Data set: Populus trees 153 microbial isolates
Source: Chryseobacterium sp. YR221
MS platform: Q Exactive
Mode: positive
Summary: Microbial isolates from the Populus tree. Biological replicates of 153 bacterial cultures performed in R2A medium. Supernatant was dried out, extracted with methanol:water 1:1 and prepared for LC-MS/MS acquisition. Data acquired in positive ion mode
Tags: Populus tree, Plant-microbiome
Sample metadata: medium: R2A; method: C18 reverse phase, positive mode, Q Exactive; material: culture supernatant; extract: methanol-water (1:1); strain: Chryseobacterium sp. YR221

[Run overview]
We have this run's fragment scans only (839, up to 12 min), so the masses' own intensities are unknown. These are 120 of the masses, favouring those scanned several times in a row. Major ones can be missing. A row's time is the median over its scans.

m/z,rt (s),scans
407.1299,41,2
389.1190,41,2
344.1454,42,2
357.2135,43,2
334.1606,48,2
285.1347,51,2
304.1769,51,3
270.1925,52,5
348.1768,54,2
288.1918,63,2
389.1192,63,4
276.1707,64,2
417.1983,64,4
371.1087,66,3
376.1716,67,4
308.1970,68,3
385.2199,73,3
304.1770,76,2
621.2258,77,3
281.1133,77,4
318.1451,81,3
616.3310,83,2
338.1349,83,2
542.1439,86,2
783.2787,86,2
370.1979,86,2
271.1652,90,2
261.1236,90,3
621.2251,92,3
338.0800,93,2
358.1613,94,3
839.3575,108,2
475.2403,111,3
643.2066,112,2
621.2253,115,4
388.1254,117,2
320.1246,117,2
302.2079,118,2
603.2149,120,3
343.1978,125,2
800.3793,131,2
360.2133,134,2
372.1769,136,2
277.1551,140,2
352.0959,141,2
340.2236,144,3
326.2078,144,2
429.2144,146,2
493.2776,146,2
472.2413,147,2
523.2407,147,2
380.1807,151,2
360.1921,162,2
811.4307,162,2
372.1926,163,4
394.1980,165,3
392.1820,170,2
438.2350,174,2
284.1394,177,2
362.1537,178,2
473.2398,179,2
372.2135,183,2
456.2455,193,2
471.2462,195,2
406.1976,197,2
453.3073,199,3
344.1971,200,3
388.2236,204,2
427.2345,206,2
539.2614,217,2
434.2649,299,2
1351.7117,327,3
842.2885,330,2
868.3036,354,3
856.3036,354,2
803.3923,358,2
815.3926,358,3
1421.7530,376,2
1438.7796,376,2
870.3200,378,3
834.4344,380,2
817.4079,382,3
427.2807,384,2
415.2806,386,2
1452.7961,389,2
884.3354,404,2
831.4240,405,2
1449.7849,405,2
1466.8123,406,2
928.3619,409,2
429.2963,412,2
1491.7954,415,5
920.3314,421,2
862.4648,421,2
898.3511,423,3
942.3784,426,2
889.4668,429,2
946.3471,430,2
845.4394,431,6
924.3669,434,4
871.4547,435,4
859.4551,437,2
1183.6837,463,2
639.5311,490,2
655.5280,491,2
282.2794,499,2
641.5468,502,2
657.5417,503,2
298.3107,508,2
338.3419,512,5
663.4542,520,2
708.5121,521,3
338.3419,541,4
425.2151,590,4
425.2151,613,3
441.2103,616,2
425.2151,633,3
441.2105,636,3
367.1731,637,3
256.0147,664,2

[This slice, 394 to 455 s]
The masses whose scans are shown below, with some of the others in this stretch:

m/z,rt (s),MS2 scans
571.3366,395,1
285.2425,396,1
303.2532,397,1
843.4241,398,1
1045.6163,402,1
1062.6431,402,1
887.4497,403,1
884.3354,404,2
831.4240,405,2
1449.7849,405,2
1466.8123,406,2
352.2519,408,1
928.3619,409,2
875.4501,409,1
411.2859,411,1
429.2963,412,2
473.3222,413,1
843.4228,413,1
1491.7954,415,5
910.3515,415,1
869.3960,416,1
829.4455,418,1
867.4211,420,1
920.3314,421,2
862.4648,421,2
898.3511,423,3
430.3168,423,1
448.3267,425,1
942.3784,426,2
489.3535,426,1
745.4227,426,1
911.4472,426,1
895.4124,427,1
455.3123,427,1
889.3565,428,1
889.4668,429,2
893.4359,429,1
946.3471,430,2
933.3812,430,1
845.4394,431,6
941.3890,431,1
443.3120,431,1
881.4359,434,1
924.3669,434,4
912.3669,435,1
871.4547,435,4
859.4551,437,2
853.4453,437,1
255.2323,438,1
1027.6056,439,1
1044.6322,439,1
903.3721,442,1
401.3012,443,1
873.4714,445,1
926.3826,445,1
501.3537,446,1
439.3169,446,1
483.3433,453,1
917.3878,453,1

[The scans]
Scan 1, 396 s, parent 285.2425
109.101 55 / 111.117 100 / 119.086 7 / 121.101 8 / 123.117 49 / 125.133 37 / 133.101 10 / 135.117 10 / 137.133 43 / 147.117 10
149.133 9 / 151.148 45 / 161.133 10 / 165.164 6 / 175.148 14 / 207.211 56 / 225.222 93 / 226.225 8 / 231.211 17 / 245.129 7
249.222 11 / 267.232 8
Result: The ion is C17H33O3+.
Fragment ions: 109.101 = C8H13+ (loss of C9H20O3); 111.117 = C8H15+ (loss of C9H18O3); 119.086 = C9H11+; 121.101 = C9H13+; 123.117 = C9H15+ (loss of C8H18O3); 125.133 = C9H17+ (loss of C8H16O3); 133.101 = C10H13+; 135.117 = C10H15+; 137.133 = C10H17+ (loss of C7H16O3); 147.117 = C11H15+; 149.133 = C11H17+; 151.148 = C11H19+ (loss of C6H14O3); 165.164 = C12H21+ (loss of C5H12O3); 207.211 = C15H27+ (loss of C2H6O3); 225.222 = C15H29O+ (loss of C2H4O2); 231.211 = C17H27+ (loss of 3 H2O); 249.222 = C17H29O+ (loss of 2 H2O); 267.232 = C17H31O2+ (loss of H2O)

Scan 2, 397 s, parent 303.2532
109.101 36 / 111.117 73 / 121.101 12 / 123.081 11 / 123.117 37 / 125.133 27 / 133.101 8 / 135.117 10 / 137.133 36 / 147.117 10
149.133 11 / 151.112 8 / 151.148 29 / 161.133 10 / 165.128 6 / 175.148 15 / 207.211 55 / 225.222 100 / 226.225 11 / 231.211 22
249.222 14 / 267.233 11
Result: Ion C17H35O4+, likely [M+H]+ of C17H34O4; structure open.
Fragment ions: 109.101 = C8H13+; 111.117 = C8H15+ (loss of C9H20O4); 121.101 = C9H13+; 123.081 = C8H11O+; 123.117 = C9H15+; 125.133 = C9H17+ (loss of C8H18O4); 133.101 = C10H13+; 135.117 = C10H15+; 137.133 = C10H17+; 147.117 = C11H15+; 149.133 = C11H17+; 151.112 = C10H15O+; 151.148 = C11H19+; 161.133 = C12H17+; 165.128 = C11H17O+; 207.211 = C15H27+; 225.222 = C15H29O+ (loss of C2H6O3); 231.211 = C17H27+; 249.222 = C17H29O+ (loss of 3 H2O); 267.233 = C17H31O2+ (loss of 2 H2O)

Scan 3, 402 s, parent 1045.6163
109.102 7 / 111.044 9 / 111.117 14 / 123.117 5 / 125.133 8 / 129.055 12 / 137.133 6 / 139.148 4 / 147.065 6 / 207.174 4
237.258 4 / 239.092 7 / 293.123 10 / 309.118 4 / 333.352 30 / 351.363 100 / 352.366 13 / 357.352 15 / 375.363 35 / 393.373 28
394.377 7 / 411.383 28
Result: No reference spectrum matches. Formula: undetermined. Fragments with one fitting formula: 147.065 C6H11O4+, 137.133 C10H17+, 129.055 C6H9O3+, 125.133 C9H17+, 111.117 C8H15+, 111.044 C6H7O2+, 109.102 C8H13+.

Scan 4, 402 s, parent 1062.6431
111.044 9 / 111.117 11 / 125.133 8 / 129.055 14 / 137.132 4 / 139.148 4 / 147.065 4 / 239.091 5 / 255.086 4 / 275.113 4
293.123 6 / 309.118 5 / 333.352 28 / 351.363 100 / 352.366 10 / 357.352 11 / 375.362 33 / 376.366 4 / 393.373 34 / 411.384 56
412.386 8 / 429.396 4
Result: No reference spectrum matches. Formula: undetermined. Fragments with one fitting formula: 129.055 C6H9O3+, 125.133 C9H17+, 111.117 C8H15+, 111.044 C6H7O2+.

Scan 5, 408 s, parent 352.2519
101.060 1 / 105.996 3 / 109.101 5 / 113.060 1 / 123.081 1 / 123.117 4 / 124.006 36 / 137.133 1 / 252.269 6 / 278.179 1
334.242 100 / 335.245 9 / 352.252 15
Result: Ion C17H38NO4S+, likely [M+H]+ of C17H37NO4S; structure open. Class: Organic sulfonic acids and derivatives.
Fragment ions: 109.101 = C8H13+; 124.006 = C2H6NO3S+; 252.269 = C17H34N+; 334.242 = C17H36NO3S+ (loss of H2O); 352.252 = C17H38NO4S+ (precursor)

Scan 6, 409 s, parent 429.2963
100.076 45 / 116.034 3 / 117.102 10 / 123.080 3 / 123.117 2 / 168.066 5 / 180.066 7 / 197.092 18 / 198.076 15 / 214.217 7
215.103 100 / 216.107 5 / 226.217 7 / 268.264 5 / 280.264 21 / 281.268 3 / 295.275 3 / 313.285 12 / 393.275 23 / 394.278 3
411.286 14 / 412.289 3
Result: Ion C22H41N2O6+, likely [M+H]+ of C22H40N2O6; structure open.
Fragment ions: 100.076 = C5H10NO+; 117.102 = C5H13N2O+; 168.066 = C8H10NO3+; 180.066 = C9H10NO3+; 197.092 = C9H13N2O3+; 198.076 = C9H12NO4+; 214.217 = C13H28NO+; 215.103 = C9H15N2O4+; 226.217 = C14H28NO+; 268.264 = C17H34NO+ (loss of C5H7NO5); 280.264 = C18H34NO+ (loss of C4H7NO5); 313.285 = C18H37N2O2+ (loss of C4H4O4); 393.275 = C22H37N2O4+ (loss of 2 H2O); 411.286 = C22H39N2O5+ (loss of H2O)

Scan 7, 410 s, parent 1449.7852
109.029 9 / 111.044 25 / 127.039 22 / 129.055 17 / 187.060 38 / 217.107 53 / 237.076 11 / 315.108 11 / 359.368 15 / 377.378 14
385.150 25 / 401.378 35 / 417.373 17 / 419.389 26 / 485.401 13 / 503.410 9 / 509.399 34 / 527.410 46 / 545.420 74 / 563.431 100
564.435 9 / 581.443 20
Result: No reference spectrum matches. Formula: undetermined. Fragments with one fitting formula: 129.055 C6H9O3+, 127.039 C6H7O3+, 111.044 C6H7O2+, 109.029 C6H5O2+.

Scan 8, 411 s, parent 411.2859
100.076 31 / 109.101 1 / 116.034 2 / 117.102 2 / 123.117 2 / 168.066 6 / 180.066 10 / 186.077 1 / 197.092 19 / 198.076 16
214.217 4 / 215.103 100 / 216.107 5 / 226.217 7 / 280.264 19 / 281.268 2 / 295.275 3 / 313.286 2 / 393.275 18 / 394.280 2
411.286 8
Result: Comes out with scan 6, and together they fit one molecule, C22H40N2O6, as [M+H]+ there and [M+H-H2O]+ here. So this ion is probably C22H39N2O5+.
Fragment ions: 100.076 = C5H10NO+; 168.066 = C8H10NO3+; 180.066 = C9H10NO3+; 197.092 = C9H13N2O3+; 198.076 = C9H12NO4+; 214.217 = C13H28NO+ (loss of C9H11NO4); 215.103 = C9H15N2O4+ (loss of C13H24O); 226.217 = C14H28NO+ (loss of C8H11NO4); 280.264 = C18H34NO+ (loss of C4H5NO4); 393.275 = C22H37N2O4+ (loss of H2O); 411.286 = C22H39N2O5+ (precursor)

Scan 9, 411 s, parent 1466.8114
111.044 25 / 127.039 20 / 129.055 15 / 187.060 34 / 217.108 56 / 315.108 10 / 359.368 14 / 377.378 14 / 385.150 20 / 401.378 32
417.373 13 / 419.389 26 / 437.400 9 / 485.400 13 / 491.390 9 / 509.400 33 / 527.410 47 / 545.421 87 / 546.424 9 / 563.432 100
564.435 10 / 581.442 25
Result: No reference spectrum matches. Formula: undetermined. Fragments with one fitting formula: 129.055 C6H9O3+, 127.039 C6H7O3+, 111.044 C6H7O2+.

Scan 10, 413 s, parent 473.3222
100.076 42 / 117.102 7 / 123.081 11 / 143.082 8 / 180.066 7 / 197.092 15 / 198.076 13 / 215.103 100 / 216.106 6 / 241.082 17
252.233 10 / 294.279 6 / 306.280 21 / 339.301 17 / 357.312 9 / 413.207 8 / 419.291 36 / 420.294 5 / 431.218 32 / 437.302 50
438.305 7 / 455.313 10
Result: Ion C24H45N2O7+, likely [M+H]+ of C24H44N2O7; structure open.
Fragment ions: 100.076 = C5H10NO+; 117.102 = C5H13N2O+; 123.081 = C8H11O+; 143.082 = C6H11N2O2+; 180.066 = C9H10NO3+; 197.092 = C9H13N2O3+; 198.076 = C9H12NO4+; 215.103 = C9H15N2O4+; 241.082 = C10H13N2O5+; 252.233 = C16H30NO+; 294.279 = C19H36NO+ (loss of C5H9NO6); 306.280 = C20H36NO+ (loss of C4H9NO6); 339.301 = C20H39N2O2+ (loss of C4H6O5); 357.312 = C20H41N2O3+ (loss of C4H4O4); 419.291 = C24H39N2O4+ (loss of 3 H2O); 437.302 = C24H41N2O5+ (loss of 2 H2O); 455.313 = C24H43N2O6+ (loss of H2O)

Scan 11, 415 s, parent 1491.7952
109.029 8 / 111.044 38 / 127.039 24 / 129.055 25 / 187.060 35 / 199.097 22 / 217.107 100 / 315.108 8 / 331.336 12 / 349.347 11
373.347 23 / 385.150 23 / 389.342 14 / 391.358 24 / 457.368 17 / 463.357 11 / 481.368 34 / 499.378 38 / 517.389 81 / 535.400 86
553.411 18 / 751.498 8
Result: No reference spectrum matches. Formula: undetermined. Fragments with one fitting formula: 129.055 C6H9O3+, 127.039 C6H7O3+, 111.044 C6H7O2+, 109.029 C6H5O2+.

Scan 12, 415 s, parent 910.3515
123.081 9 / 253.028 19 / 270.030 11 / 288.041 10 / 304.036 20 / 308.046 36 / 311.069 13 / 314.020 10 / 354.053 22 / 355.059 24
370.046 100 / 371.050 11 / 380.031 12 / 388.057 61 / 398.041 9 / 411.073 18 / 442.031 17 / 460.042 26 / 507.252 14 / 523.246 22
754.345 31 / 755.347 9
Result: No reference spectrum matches. Formula: undetermined. Fragments with one fitting formula: 123.081 C8H11O+.

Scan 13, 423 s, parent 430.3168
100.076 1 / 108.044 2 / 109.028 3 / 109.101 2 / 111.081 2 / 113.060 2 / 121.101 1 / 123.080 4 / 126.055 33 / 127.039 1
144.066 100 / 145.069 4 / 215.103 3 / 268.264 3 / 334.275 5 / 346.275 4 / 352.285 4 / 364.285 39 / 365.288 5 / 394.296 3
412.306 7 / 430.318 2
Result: The ion is C23H44NO6+.
Fragment ions: 126.055 = C6H8NO2+; 144.066 = C6H10NO3+; 334.275 = C21H36NO2+; 352.285 = C21H38NO3+ (loss of C2H6O3); 364.285 = C22H38NO3+; 412.306 = C23H42NO5+ (loss of H2O); 430.318 = C23H44NO6+ (precursor)

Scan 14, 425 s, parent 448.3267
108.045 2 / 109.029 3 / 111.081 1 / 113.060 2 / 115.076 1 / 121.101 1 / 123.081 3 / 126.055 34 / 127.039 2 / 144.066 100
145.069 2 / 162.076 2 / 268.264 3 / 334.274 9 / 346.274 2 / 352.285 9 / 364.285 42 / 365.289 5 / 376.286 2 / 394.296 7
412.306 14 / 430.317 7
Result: Ion C23H46NO7+, likely [M+H]+ of C23H45NO7; structure open.
Fragment ions: 126.055 = C6H8NO2+; 144.066 = C6H10NO3+; 334.274 = C21H36NO2+; 352.285 = C21H38NO3+; 364.285 = C22H38NO3+; 394.296 = C23H40NO4+ (loss of 3 H2O); 412.306 = C23H42NO5+ (loss of 2 H2O); 430.317 = C23H44NO6+ (loss of H2O)

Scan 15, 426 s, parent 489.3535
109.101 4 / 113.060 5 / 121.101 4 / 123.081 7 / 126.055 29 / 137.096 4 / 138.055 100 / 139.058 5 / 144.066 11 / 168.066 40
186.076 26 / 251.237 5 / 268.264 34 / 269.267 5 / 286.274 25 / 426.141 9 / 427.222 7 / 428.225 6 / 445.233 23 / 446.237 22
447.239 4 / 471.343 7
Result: The ion is C25H49N2O7+. This ion alone may not settle the call.
Fragment ions: 113.060 = C6H9O2+; 123.081 = C8H11O+; 126.055 = C6H8NO2+; 137.096 = C9H13O+; 138.055 = C7H8NO2+; 144.066 = C6H10NO3+; 168.066 = C8H10NO3+; 186.076 = C8H12NO4+; 251.237 = C17H31O+; 268.264 = C17H34NO+; 286.274 = C17H36NO2+; 471.343 = C25H47N2O6+ (loss of H2O)

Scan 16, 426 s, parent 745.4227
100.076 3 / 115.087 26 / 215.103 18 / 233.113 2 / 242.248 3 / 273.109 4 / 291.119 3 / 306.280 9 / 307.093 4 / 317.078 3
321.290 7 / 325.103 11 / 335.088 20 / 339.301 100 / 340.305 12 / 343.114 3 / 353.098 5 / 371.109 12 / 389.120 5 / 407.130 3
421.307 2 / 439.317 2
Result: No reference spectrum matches. Ranked ion formulas (unconfirmed): C35H61N4O13+ 0.16. Fragments with one fitting formula: 115.087 C5H11N2O+.

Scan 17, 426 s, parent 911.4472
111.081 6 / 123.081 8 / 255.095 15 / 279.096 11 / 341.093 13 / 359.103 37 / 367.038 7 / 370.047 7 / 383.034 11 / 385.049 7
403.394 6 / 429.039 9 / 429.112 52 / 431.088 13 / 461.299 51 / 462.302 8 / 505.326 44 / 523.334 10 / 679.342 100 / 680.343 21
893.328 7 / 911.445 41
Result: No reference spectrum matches. Formula: undetermined. Fragments with one fitting formula: 123.081 C8H11O+, 111.081 C7H11O+.

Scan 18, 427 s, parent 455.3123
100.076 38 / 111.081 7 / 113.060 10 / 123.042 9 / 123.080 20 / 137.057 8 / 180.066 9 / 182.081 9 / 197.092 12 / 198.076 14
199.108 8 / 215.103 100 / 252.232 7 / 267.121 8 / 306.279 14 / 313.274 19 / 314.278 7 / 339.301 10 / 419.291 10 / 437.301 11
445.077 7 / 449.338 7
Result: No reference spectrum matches. Ranked ion formulas (unconfirmed): C24H43N2O6+ 0.83. If right, neutral C24H42N2O6, [M+H]+. Under C24H43N2O6+: fragment formulas: 437.301 C24H41N2O5+, 419.291 C24H39N2O4+, 339.301 C20H39N2O2+, 313.274 C19H37O3+, 306.279 C20H36NO+, 252.232 C16H30NO+, 215.103 C9H15N2O4+, 199.108 C9H15N2O3+, 198.076 C9H12NO4+, 197.092 C9H13N2O3+, 182.081 C9H12NO3+, 180.066 C9H10NO3+, 123.080 C8H11O+, 113.060 C6H9O2+, 111.081 C7H11O+, 100.076 C5H10NO+. Neutral losses: H2O to 437.301, 2 H2O to 419.291.

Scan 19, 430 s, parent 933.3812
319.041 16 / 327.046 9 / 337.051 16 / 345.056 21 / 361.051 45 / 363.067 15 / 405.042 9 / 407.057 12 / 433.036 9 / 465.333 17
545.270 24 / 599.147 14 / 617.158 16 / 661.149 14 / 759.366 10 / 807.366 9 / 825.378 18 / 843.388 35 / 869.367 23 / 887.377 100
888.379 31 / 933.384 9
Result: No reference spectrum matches. Formula: undetermined. Neutral losses: CH2O2 to 887.377, CH2O2 + H2O to 869.367.

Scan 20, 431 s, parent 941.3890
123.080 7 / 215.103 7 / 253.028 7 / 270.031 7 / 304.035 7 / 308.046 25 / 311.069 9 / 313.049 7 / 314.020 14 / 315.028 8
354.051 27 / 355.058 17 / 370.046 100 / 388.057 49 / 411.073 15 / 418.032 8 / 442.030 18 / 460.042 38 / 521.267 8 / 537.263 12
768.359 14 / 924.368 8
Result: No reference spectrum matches. Formula: undetermined. Fragments with one fitting formula: 123.080 C8H11O+.

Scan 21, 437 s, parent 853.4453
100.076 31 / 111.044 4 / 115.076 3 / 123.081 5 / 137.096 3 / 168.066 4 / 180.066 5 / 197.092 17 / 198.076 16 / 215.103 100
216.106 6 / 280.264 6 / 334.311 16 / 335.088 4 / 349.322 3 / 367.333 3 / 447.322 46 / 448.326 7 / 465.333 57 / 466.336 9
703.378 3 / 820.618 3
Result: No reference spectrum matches. Formula: undetermined. Fragments with one fitting formula: 123.081 C8H11O+, 100.076 C5H10NO+.

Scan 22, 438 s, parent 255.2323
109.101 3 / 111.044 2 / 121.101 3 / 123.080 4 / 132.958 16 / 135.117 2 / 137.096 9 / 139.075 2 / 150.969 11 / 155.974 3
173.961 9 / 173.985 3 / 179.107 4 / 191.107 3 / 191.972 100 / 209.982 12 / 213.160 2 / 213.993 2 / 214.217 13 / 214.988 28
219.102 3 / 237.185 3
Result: Ion C16H31O2+, likely [M+H]+ of C16H30O2; structure open. Much of the strong signal is not assigned to this ion.

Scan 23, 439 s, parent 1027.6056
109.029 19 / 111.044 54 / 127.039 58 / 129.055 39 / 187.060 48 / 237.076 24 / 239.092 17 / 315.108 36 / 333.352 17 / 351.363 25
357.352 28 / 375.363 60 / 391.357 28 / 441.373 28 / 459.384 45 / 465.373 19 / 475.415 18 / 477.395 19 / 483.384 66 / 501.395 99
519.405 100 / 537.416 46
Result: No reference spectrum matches. Formula: undetermined. Fragments with one fitting formula: 129.055 C6H9O3+, 127.039 C6H7O3+, 111.044 C6H7O2+, 109.029 C6H5O2+.

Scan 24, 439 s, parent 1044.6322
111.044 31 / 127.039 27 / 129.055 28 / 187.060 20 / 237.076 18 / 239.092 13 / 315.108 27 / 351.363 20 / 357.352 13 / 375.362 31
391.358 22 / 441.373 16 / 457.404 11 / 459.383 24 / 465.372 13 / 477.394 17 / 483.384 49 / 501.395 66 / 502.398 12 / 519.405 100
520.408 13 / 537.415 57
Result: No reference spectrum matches. Formula: undetermined. Fragments with one fitting formula: 129.055 C6H9O3+, 127.039 C6H7O3+, 111.044 C6H7O2+.

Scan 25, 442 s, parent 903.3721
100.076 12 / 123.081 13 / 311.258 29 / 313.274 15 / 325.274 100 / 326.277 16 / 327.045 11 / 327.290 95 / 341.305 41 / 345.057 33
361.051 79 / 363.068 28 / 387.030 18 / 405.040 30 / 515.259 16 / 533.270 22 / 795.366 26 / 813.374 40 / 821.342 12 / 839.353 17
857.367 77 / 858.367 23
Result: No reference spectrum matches. Formula: undetermined. Neutral losses: CH2O2 to 857.367. Fragments with one fitting formula: 123.081 C8H11O+, 100.076 C5H10NO+.

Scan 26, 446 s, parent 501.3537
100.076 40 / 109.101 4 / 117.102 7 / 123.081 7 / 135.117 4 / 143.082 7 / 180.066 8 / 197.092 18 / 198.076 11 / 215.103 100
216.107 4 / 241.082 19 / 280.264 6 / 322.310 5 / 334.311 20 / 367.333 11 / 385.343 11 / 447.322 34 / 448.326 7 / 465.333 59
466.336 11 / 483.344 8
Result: Ion C26H49N2O7+, likely [M+H]+ of C26H48N2O7; structure open.
Fragment ions: 100.076 = C5H10NO+; 109.101 = C8H13+; 117.102 = C5H13N2O+; 123.081 = C8H11O+; 135.117 = C10H15+; 143.082 = C6H11N2O2+; 180.066 = C9H10NO3+; 197.092 = C9H13N2O3+; 198.076 = C9H12NO4+; 215.103 = C9H15N2O4+; 241.082 = C10H13N2O5+; 280.264 = C18H34NO+; 322.310 = C21H40NO+ (loss of C5H9NO6); 334.311 = C22H40NO+ (loss of C4H9NO6); 367.333 = C22H43N2O2+ (loss of C4H6O5); 385.343 = C22H45N2O3+ (loss of C4H4O4); 447.322 = C26H43N2O4+ (loss of 3 H2O); 465.333 = C26H45N2O5+ (loss of 2 H2O); 483.344 = C26H47N2O6+ (loss of H2O)

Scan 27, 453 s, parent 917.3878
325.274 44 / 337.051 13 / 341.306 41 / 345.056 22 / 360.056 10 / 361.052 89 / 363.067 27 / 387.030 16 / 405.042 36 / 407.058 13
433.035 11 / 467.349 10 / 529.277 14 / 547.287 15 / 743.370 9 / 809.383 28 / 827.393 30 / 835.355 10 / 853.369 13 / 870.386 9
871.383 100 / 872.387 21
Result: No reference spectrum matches. Formula: undetermined. Neutral losses: CH2O2 to 871.383.

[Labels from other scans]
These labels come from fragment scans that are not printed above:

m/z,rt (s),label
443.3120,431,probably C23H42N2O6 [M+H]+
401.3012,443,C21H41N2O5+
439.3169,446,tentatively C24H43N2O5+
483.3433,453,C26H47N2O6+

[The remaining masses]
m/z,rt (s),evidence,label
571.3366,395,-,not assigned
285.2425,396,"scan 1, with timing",probably [M+H-H2O]+ of the molecule that gives 303.2532 (C17H34O4)
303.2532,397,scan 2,probably C17H34O4 [M+H]+
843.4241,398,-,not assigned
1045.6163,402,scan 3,not assigned
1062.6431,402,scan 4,not assigned
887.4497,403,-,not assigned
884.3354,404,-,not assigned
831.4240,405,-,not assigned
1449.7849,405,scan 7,not assigned
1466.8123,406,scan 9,not assigned
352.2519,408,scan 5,probably C17H37NO4S [M+H]+
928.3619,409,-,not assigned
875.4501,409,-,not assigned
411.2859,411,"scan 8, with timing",probably [M+H-H2O]+ of the molecule that gives 429.2963 (C22H40N2O6)
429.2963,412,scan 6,probably C22H40N2O6 [M+H]+
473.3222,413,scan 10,probably C24H44N2O7 [M+H]+
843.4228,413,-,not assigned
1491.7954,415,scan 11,not assigned
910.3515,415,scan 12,not assigned
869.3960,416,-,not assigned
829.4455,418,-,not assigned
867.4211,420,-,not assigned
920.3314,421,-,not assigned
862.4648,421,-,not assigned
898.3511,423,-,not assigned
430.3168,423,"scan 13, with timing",probably [M+H-H2O]+ of the molecule that gives 448.3267 (C23H45NO7)
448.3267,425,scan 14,probably C23H45NO7 [M+H]+
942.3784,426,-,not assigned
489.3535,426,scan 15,probably C25H49N2O7+
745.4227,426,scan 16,not assigned
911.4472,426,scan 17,not assigned
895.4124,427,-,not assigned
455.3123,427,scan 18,not assigned
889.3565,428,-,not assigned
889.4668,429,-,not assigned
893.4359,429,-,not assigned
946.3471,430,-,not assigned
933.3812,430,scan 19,not assigned
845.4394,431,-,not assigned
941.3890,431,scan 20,not assigned
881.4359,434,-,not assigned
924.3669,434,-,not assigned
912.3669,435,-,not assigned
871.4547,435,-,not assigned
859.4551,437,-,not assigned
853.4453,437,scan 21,not assigned
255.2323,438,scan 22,probably C16H30O2 [M+H]+ (the spectrum may be mixed)
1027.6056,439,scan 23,not assigned
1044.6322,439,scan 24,not assigned
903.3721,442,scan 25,not assigned
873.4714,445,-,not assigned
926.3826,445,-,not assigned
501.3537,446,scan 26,probably C26H48N2O7 [M+H]+
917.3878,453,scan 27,not assigned

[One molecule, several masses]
- At 397 s, 2 masses probably come from one molecule, C17H34O4: 303.2532 [M+H]+ and 285.2425 [M+H-H2O]+.
- At 412 s, 2 masses probably come from one molecule, C22H40N2O6: 429.2963 [M+H]+ and 411.2859 [M+H-H2O]+.
- At 425 s, 2 masses probably come from one molecule, C23H45NO7: 448.3267 [M+H]+ and 430.3168 [M+H-H2O]+.